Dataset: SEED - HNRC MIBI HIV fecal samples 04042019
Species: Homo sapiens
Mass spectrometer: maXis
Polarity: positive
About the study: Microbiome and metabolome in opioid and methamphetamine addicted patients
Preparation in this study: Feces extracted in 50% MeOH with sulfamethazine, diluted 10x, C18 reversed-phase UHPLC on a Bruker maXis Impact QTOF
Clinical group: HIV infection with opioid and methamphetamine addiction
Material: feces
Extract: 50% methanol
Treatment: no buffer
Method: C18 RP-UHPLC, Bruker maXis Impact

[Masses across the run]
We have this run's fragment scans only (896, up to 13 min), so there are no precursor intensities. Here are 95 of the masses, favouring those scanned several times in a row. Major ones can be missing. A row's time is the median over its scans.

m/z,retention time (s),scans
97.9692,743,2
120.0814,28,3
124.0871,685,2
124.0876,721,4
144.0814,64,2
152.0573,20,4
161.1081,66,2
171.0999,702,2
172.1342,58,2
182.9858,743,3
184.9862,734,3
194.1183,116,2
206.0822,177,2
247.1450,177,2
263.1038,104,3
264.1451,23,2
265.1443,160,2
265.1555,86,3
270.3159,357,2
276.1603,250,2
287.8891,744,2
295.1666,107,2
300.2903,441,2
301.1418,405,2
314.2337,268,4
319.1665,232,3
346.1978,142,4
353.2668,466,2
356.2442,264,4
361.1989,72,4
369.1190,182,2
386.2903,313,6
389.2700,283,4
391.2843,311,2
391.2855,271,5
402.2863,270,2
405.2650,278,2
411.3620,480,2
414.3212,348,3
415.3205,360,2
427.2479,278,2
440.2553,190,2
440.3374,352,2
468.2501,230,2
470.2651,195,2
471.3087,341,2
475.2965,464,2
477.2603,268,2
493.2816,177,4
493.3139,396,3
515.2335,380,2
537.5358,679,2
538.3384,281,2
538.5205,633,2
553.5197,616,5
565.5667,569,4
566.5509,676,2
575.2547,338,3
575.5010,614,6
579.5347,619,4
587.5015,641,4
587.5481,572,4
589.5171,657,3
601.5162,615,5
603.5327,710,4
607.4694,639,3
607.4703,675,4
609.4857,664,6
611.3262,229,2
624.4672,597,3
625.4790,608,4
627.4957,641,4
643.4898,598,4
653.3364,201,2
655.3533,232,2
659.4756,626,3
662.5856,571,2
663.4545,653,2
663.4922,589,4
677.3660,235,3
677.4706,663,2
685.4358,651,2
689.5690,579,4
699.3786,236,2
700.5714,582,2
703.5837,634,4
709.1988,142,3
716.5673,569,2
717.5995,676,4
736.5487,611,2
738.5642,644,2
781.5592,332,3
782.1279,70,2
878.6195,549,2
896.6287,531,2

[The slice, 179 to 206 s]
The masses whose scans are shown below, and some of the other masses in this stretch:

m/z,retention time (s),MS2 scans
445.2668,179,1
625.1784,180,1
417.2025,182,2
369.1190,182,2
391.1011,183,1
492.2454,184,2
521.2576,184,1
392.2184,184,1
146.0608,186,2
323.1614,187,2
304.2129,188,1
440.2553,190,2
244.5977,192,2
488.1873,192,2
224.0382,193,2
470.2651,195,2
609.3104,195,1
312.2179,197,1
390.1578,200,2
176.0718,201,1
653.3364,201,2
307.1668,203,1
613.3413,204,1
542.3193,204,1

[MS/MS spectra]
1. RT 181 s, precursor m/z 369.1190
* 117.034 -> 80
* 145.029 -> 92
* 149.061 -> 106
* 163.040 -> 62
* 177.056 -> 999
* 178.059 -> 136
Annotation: Composition C17H21O9+; not identified further. (p = 1.00).
Annotated peaks:
  117.034: C8H5O+
  145.029: C9H5O2+
  149.061: C9H9O2+
  163.040: C9H7O3+
  177.056: C10H9O3+

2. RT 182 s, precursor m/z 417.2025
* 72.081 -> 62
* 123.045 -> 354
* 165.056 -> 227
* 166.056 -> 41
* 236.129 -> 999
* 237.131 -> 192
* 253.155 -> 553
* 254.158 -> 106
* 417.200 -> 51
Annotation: Likely formula C22H28N2O6 ([M+H]+, ion C22H29N2O6+). (p = 0.96).
Annotated peaks:
  72.081: C4H10N+
  123.045: C7H7O2+
  165.056: C9H9O3+
  236.129: C13H18NO3+
  253.155: C13H21N2O3+
  417.200: C22H29N2O6+ precursor
Ranked candidates for C22H28N2O6 [M+H]+:
  O=C(CCc1ccc(O)c(O)c1)NCCCCNC(=O)CCc1ccc(O)c(O)c1 (in silico) 21%
  O=C(CCc1ccc(O)cc1O)NCCCCNC(=O)CCc1ccc(O)cc1O 4%
  none of these 75%

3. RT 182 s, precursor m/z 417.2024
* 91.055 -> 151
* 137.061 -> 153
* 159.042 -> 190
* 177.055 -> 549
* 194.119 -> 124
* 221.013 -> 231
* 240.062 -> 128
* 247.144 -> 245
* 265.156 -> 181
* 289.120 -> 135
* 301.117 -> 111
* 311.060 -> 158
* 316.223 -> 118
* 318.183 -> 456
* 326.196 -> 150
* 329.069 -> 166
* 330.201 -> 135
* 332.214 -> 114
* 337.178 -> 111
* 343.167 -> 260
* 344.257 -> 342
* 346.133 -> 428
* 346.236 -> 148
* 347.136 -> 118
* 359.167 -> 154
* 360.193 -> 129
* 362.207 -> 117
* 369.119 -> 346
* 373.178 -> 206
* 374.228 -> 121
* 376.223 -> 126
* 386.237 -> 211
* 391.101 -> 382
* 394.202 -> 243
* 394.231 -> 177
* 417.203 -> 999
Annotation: Composition C22H29N2O6+; not identified further. This scan alone may not settle the call.

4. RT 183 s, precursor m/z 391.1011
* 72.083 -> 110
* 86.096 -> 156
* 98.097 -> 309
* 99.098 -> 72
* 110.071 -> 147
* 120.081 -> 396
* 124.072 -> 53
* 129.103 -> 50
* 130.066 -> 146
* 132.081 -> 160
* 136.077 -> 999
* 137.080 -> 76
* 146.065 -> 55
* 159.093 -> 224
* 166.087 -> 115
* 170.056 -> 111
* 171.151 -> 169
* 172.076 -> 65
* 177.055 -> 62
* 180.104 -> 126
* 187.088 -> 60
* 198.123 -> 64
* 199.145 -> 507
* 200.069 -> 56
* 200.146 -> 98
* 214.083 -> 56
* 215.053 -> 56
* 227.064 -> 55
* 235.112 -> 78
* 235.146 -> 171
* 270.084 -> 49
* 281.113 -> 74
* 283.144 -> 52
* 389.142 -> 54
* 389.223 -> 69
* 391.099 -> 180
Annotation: By mass alone: 130.066 C9H8N+, 98.097 C6H12N+, 86.096 C5H12N+.

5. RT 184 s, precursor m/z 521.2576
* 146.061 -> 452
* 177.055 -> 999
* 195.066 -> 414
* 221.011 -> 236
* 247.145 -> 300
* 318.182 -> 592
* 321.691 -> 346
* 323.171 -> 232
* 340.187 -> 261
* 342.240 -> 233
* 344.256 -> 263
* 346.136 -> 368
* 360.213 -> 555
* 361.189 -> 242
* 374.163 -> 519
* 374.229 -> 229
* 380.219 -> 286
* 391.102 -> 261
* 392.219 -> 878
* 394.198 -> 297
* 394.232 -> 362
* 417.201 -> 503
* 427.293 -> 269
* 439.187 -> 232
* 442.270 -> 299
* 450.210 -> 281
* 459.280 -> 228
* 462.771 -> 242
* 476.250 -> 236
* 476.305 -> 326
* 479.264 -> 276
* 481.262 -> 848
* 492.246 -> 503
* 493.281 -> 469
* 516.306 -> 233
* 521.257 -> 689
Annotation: Likely formula C22H42O12 ([M+Na]+, ion C22H42NaO12+). Another ion of the same compound would help confirm this. (p = 0.80).
Annotated peaks:
  177.055: C10H9O3+
  323.171: C14H27O8+
  417.201: C16H33O12+
  521.257: C22H42NaO12+ precursor

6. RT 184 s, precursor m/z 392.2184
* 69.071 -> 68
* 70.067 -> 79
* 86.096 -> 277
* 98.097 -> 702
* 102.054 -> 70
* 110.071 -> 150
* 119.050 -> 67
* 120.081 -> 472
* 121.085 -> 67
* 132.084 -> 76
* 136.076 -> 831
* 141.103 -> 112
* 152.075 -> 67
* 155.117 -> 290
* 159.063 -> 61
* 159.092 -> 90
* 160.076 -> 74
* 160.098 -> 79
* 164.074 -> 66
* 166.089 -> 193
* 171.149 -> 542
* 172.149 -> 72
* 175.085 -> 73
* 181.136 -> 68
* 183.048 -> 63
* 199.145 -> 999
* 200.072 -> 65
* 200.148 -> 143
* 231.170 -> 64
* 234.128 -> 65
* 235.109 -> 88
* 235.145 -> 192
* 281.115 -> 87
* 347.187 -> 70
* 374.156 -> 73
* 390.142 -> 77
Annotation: Ion formula probably C20H30N3O5+. The call may need more than this one scan. (p = 0.61).
Annotated peaks:
  69.071: C5H9+
  70.067: C4H8N+
  86.096: C5H12N+
  98.097: C6H12N+
  102.054: C4H8NO2+
  110.071: C5H8N3+
  119.050: C8H7O+
  120.081: C8H10N+
  136.076: C8H10NO+
  141.103: C7H13N2O+
  155.117: C8H15N2O+
  159.092: C10H11N2+
  160.076: C10H10NO+
  160.098: C7H14NO3+
  171.149: C9H19N2O+
  181.136: C10H17N2O+
  199.145: C10H19N2O2+
  200.072: C12H10NO2+
  231.170: C11H23N2O3+
  234.128: C17H16N+
  235.109: C12H15N2O3+
  235.145: C13H19N2O2+
  281.115: C13H17N2O5+
Ranked candidates for C20H29N3O5 [M+H]+:
  Tyr-Ile-Pro, CCC(C)C(NC(=O)C(N)Cc1ccc(O)cc1)C(=O)N1CCCC1C(=O)O 8%
  Leu-Tyr-Pro, CC(C)CC(N)C(=O)NC(Cc1ccc(O)cc1)C(=O)N1CCCC1C(=O)O 6%
  Tyr-Leu-Pro, CC(C)CC(NC(=O)C(N)Cc1ccc(O)cc1)C(=O)N1CCCC1C(=O)O 4%
  none of these 82%

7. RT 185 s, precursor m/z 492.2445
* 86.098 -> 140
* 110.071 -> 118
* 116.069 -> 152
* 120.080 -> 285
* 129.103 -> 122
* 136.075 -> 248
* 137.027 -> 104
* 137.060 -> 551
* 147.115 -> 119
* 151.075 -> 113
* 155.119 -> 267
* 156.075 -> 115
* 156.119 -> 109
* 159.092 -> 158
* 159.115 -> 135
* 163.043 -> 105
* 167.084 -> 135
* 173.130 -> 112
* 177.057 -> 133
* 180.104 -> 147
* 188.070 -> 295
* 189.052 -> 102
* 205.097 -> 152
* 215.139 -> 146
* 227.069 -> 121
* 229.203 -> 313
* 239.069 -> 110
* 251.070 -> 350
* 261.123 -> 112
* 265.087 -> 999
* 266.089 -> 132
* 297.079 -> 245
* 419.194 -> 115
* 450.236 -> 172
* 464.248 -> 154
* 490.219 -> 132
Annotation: Likely formula C23H33N5O7 ([M+H]+, ion C23H34N5O7+). This scan alone may not settle the call. (p = 0.86).
Annotated peaks:
  86.098: C5H12N+
  110.071: C5H8N3+
  120.080: C8H10N+
  129.103: C6H13N2O+
  136.075: C8H10NO+
  137.060: C8H9O2+
  147.115: C6H15N2O2+
  151.075: C9H11O2+
  155.119: C8H15N2O+
  159.092: C10H11N2+
  159.115: C7H15N2O2+
  173.130: C8H17N2O2+
  177.057: C10H9O3+
  180.104: C10H14NO2+
  188.070: C11H10NO2+
  189.052: C6H9N2O5+
  215.139: C10H19N2O3+
  229.203: C11H25N4O+
  251.070: C16H11O3+
  261.123: C14H17N2O3+
  265.087: C17H13O3+
  419.194: C20H27N4O6+ loss of C3H7NO
  450.236: C21H32N5O6+ loss of C2H2O
  464.248: C22H34N5O6+ loss of CO
Ranked candidates for C23H33N5O7 [M+H]+:
  CC(C)C(NC(=O)C(N)CO)C(=O)NC(C(=O)NC(Cc1c[nH]c2ccccc12)C(=O)O)C(C)O (in silico) 15%
  none of these 85%

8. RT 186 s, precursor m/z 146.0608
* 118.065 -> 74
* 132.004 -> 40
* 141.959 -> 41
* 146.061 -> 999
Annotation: Composition C9H8NO+; not identified further.

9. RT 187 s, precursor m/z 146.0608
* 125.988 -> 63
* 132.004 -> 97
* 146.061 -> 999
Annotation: Composition C9H8NO+; not identified further. This scan alone may not settle the call.

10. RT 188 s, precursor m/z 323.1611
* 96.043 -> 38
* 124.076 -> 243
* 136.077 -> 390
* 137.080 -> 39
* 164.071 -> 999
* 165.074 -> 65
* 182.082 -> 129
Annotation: Ion formula probably C16H23N2O5+. (p = 0.51).
Annotated peaks:
  124.076: C7H10NO+
  136.077: C8H10NO+
  164.071: C9H10NO2+
  182.082: C9H12NO3+

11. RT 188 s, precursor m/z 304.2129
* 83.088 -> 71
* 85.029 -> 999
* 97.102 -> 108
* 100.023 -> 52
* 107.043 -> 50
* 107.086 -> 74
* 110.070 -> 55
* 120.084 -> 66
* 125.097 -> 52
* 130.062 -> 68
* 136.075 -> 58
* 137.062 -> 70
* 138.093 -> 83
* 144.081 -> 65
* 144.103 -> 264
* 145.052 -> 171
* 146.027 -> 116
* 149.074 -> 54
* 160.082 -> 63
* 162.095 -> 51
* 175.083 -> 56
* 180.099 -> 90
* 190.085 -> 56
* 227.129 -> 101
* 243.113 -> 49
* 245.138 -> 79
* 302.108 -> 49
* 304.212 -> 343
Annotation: CAR 8:0;O, C15H29NO5, [M+H]+; acylcarnitine by its class-specific fragments.
Annotated peaks:
  85.029: C4H5O2+
  97.102: C7H13+
  107.086: C8H11+
  125.097: C8H13O+
  136.075: C8H10NO+
  138.093: C8H12NO+
  144.081: C10H10N+
  144.103: C7H14NO2+
  227.129: C12H19O4+
  245.138: C12H21O5+ loss of C3H9N
  304.212: C15H30NO5+ precursor

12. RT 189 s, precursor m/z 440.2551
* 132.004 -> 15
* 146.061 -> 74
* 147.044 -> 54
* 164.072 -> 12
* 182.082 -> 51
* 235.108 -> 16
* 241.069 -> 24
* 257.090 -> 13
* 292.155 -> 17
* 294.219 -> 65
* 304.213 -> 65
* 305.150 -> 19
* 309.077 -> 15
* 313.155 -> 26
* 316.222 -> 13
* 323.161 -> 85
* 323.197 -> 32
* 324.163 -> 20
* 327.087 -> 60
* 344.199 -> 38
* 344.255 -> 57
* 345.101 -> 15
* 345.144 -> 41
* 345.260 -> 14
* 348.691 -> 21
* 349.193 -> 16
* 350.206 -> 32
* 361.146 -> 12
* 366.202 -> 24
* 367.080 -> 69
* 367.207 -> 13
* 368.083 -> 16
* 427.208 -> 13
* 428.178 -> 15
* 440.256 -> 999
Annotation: Likely formula C25H33N3O4 ([M+H]+, ion C25H34N3O4+). (p = 0.92). Class: Cinnamic acids and derivatives. This scan alone may not settle the call.
Annotated peaks:
  146.061: C9H8NO+
  147.044: C9H7O2+
  164.072: C9H10NO2+
  182.082: C9H12NO3+
  235.108: C12H15N2O3+
  292.155: C16H22NO4+
  294.219: C16H28N3O2+
  305.150: C16H21N2O4+
  313.155: C18H21N2O3+
  323.197: C17H27N2O4+
  349.193: C22H25N2O2+ loss of C3H9NO2
  350.206: C18H28N3O4+ loss of C7H6
  440.256: C25H34N3O4+ precursor
Ranked candidates for C25H33N3O4 [M+H]+:
  NCCCCN(CCCNC(=O)CCc1ccc(O)cc1)C(=O)C=Cc1ccc(O)cc1 (in silico) 12%
  O=C(C=Cc1ccc(O)cc1)NCCCCNCCCNC(=O)CCc1ccc(O)cc1 (in silico) 8%
  none of these 80%

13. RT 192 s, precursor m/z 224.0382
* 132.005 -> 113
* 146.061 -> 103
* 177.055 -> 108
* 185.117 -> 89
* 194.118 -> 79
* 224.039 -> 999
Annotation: Likely formula C10H9NO3S ([M+H]+, ion C10H10NO3S+). This scan alone may not settle the call. (p = 0.89).
Annotated peaks:
  146.061: C9H8NO+ loss of CH2O2S
  177.055: C10H9O3+ loss of HNS
  224.039: C10H10NO3S+ precursor

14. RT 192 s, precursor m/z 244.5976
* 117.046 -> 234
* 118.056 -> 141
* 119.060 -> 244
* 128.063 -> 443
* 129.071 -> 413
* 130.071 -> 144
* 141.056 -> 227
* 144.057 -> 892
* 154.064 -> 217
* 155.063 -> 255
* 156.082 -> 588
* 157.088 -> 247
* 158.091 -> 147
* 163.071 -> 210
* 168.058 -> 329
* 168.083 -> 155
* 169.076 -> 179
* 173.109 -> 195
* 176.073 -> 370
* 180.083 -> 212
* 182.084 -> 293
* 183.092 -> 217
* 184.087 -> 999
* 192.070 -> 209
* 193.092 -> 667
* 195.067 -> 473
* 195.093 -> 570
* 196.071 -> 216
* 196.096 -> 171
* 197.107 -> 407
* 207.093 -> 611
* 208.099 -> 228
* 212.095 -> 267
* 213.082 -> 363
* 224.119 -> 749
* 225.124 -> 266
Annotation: Unassigned.

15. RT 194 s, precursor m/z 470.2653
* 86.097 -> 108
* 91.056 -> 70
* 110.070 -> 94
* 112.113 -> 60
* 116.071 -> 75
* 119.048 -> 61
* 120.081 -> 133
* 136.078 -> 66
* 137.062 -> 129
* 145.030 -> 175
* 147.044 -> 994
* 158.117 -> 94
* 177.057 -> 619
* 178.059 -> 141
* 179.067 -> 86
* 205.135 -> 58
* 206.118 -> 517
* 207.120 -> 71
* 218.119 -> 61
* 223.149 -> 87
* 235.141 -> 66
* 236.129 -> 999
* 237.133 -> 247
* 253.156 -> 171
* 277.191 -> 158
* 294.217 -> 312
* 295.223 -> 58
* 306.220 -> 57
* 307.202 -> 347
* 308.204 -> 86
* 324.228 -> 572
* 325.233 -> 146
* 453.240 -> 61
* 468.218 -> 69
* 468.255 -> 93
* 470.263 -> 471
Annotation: Likely formula C26H35N3O5 ([M+H]+, ion C26H36N3O5+). (p = 0.93).
Annotated peaks:
  86.097: C5H12N+
  91.056: C7H7+
  110.070: C5H8N3+
  112.113: C7H14N+
  116.071: C5H10NO2+
  120.081: C8H10N+
  136.078: C8H10NO+
  137.062: C8H9O2+
  145.030: C9H5O2+
  147.044: C9H7O2+
  158.117: C8H16NO2+
  177.057: C10H9O3+
  179.067: C5H11N2O5+
  205.135: C12H17N2O+
  206.118: C12H16NO2+
  218.119: C13H16NO2+
  223.149: C17H19+
  236.129: C13H18NO3+
  253.156: C13H21N2O3+
  277.191: C16H25N2O2+
  294.217: C16H28N3O2+
  307.202: C17H27N2O3+
  324.228: C17H30N3O3+
  453.240: C26H33N2O5+ loss of NH3
  470.263: C26H36N3O5+ precursor

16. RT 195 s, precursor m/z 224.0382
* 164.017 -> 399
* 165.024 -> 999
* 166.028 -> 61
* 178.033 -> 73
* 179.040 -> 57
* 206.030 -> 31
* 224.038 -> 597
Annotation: Composition C10H10NO3S+; not identified further. (p = 0.99).
Annotated peaks:
  164.017: C8H6NOS+ loss of C2H4O2
  178.033: C9H8NOS+ loss of CH2O2
  224.038: C10H10NO3S+ precursor

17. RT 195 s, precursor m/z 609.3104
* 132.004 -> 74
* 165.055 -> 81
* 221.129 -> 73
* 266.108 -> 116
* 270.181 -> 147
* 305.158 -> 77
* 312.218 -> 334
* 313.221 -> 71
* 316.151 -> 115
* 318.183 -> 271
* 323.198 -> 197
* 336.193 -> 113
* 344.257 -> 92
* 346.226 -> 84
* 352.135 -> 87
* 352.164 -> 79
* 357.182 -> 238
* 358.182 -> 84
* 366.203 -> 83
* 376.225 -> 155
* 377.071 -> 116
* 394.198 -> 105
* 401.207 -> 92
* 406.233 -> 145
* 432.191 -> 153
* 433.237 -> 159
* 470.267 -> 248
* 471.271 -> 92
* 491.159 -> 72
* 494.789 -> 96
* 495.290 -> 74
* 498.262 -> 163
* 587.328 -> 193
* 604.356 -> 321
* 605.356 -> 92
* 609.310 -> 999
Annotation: Composition C26H50NaO14+; not identified further. Another ion of the same compound would help confirm this.

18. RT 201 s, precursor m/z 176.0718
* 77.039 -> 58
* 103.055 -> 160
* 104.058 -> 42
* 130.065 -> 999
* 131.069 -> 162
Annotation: Ion formula probably C10H10NO2+. This scan alone may not settle the call. (p = 0.53).
Annotated peaks:
  77.039: C6H5+ loss of C4H5NO2
  103.055: C8H7+ loss of C2H3NO2
  130.065: C9H8N+ loss of CH2O2
Ranked candidates for C10H9NO2 [M+H]+:
  Indole-3-acetic acid, O=C(O)Cc1c[nH]c2ccccc12 32%
  none of these 68%

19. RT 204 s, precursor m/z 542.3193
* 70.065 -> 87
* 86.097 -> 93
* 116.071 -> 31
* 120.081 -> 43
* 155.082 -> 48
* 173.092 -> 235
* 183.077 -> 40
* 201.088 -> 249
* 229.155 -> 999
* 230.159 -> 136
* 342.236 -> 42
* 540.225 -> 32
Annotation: Likely formula C25H43N5O8 ([M+H]+, ion C25H44N5O8+). (p = 0.96).
Annotated peaks:
  70.065: C4H8N+
  86.097: C5H12N+
  120.081: C8H10N+
  155.082: C7H11N2O2+
  173.092: C7H13N2O3+
  183.077: C8H11N2O3+
  201.088: C8H13N2O4+
  229.155: C11H21N2O3+
  342.236: C12H32N5O6+

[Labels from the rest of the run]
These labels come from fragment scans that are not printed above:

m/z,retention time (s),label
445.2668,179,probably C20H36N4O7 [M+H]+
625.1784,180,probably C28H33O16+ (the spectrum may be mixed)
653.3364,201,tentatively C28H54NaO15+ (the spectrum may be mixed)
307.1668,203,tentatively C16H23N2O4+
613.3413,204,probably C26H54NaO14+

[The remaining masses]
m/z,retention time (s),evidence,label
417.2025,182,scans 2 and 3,probably C22H28N2O6 [M+H]+
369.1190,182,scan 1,C17H21O9+
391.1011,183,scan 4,not assigned
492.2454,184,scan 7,probably C23H33N5O7 [M+H]+
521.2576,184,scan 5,probably C22H42O12 [M+Na]+
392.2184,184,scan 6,tentatively C20H30N3O5+
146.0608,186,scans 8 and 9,probably C9H8NO+
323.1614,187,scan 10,tentatively C16H23N2O5+
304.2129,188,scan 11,"CAR 8:0;O, C15H29NO5 [M+H]+"
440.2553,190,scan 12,probably C25H33N3O4 [M+H]+
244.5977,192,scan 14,not assigned
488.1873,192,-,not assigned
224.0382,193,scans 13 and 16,probably C10H9NO3S [M+H]+
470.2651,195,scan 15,probably C26H35N3O5 [M+H]+
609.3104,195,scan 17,probably C26H50NaO14+
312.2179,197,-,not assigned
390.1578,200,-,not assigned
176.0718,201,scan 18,tentatively C10H10NO2+
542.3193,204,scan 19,probably C25H43N5O8 [M+H]+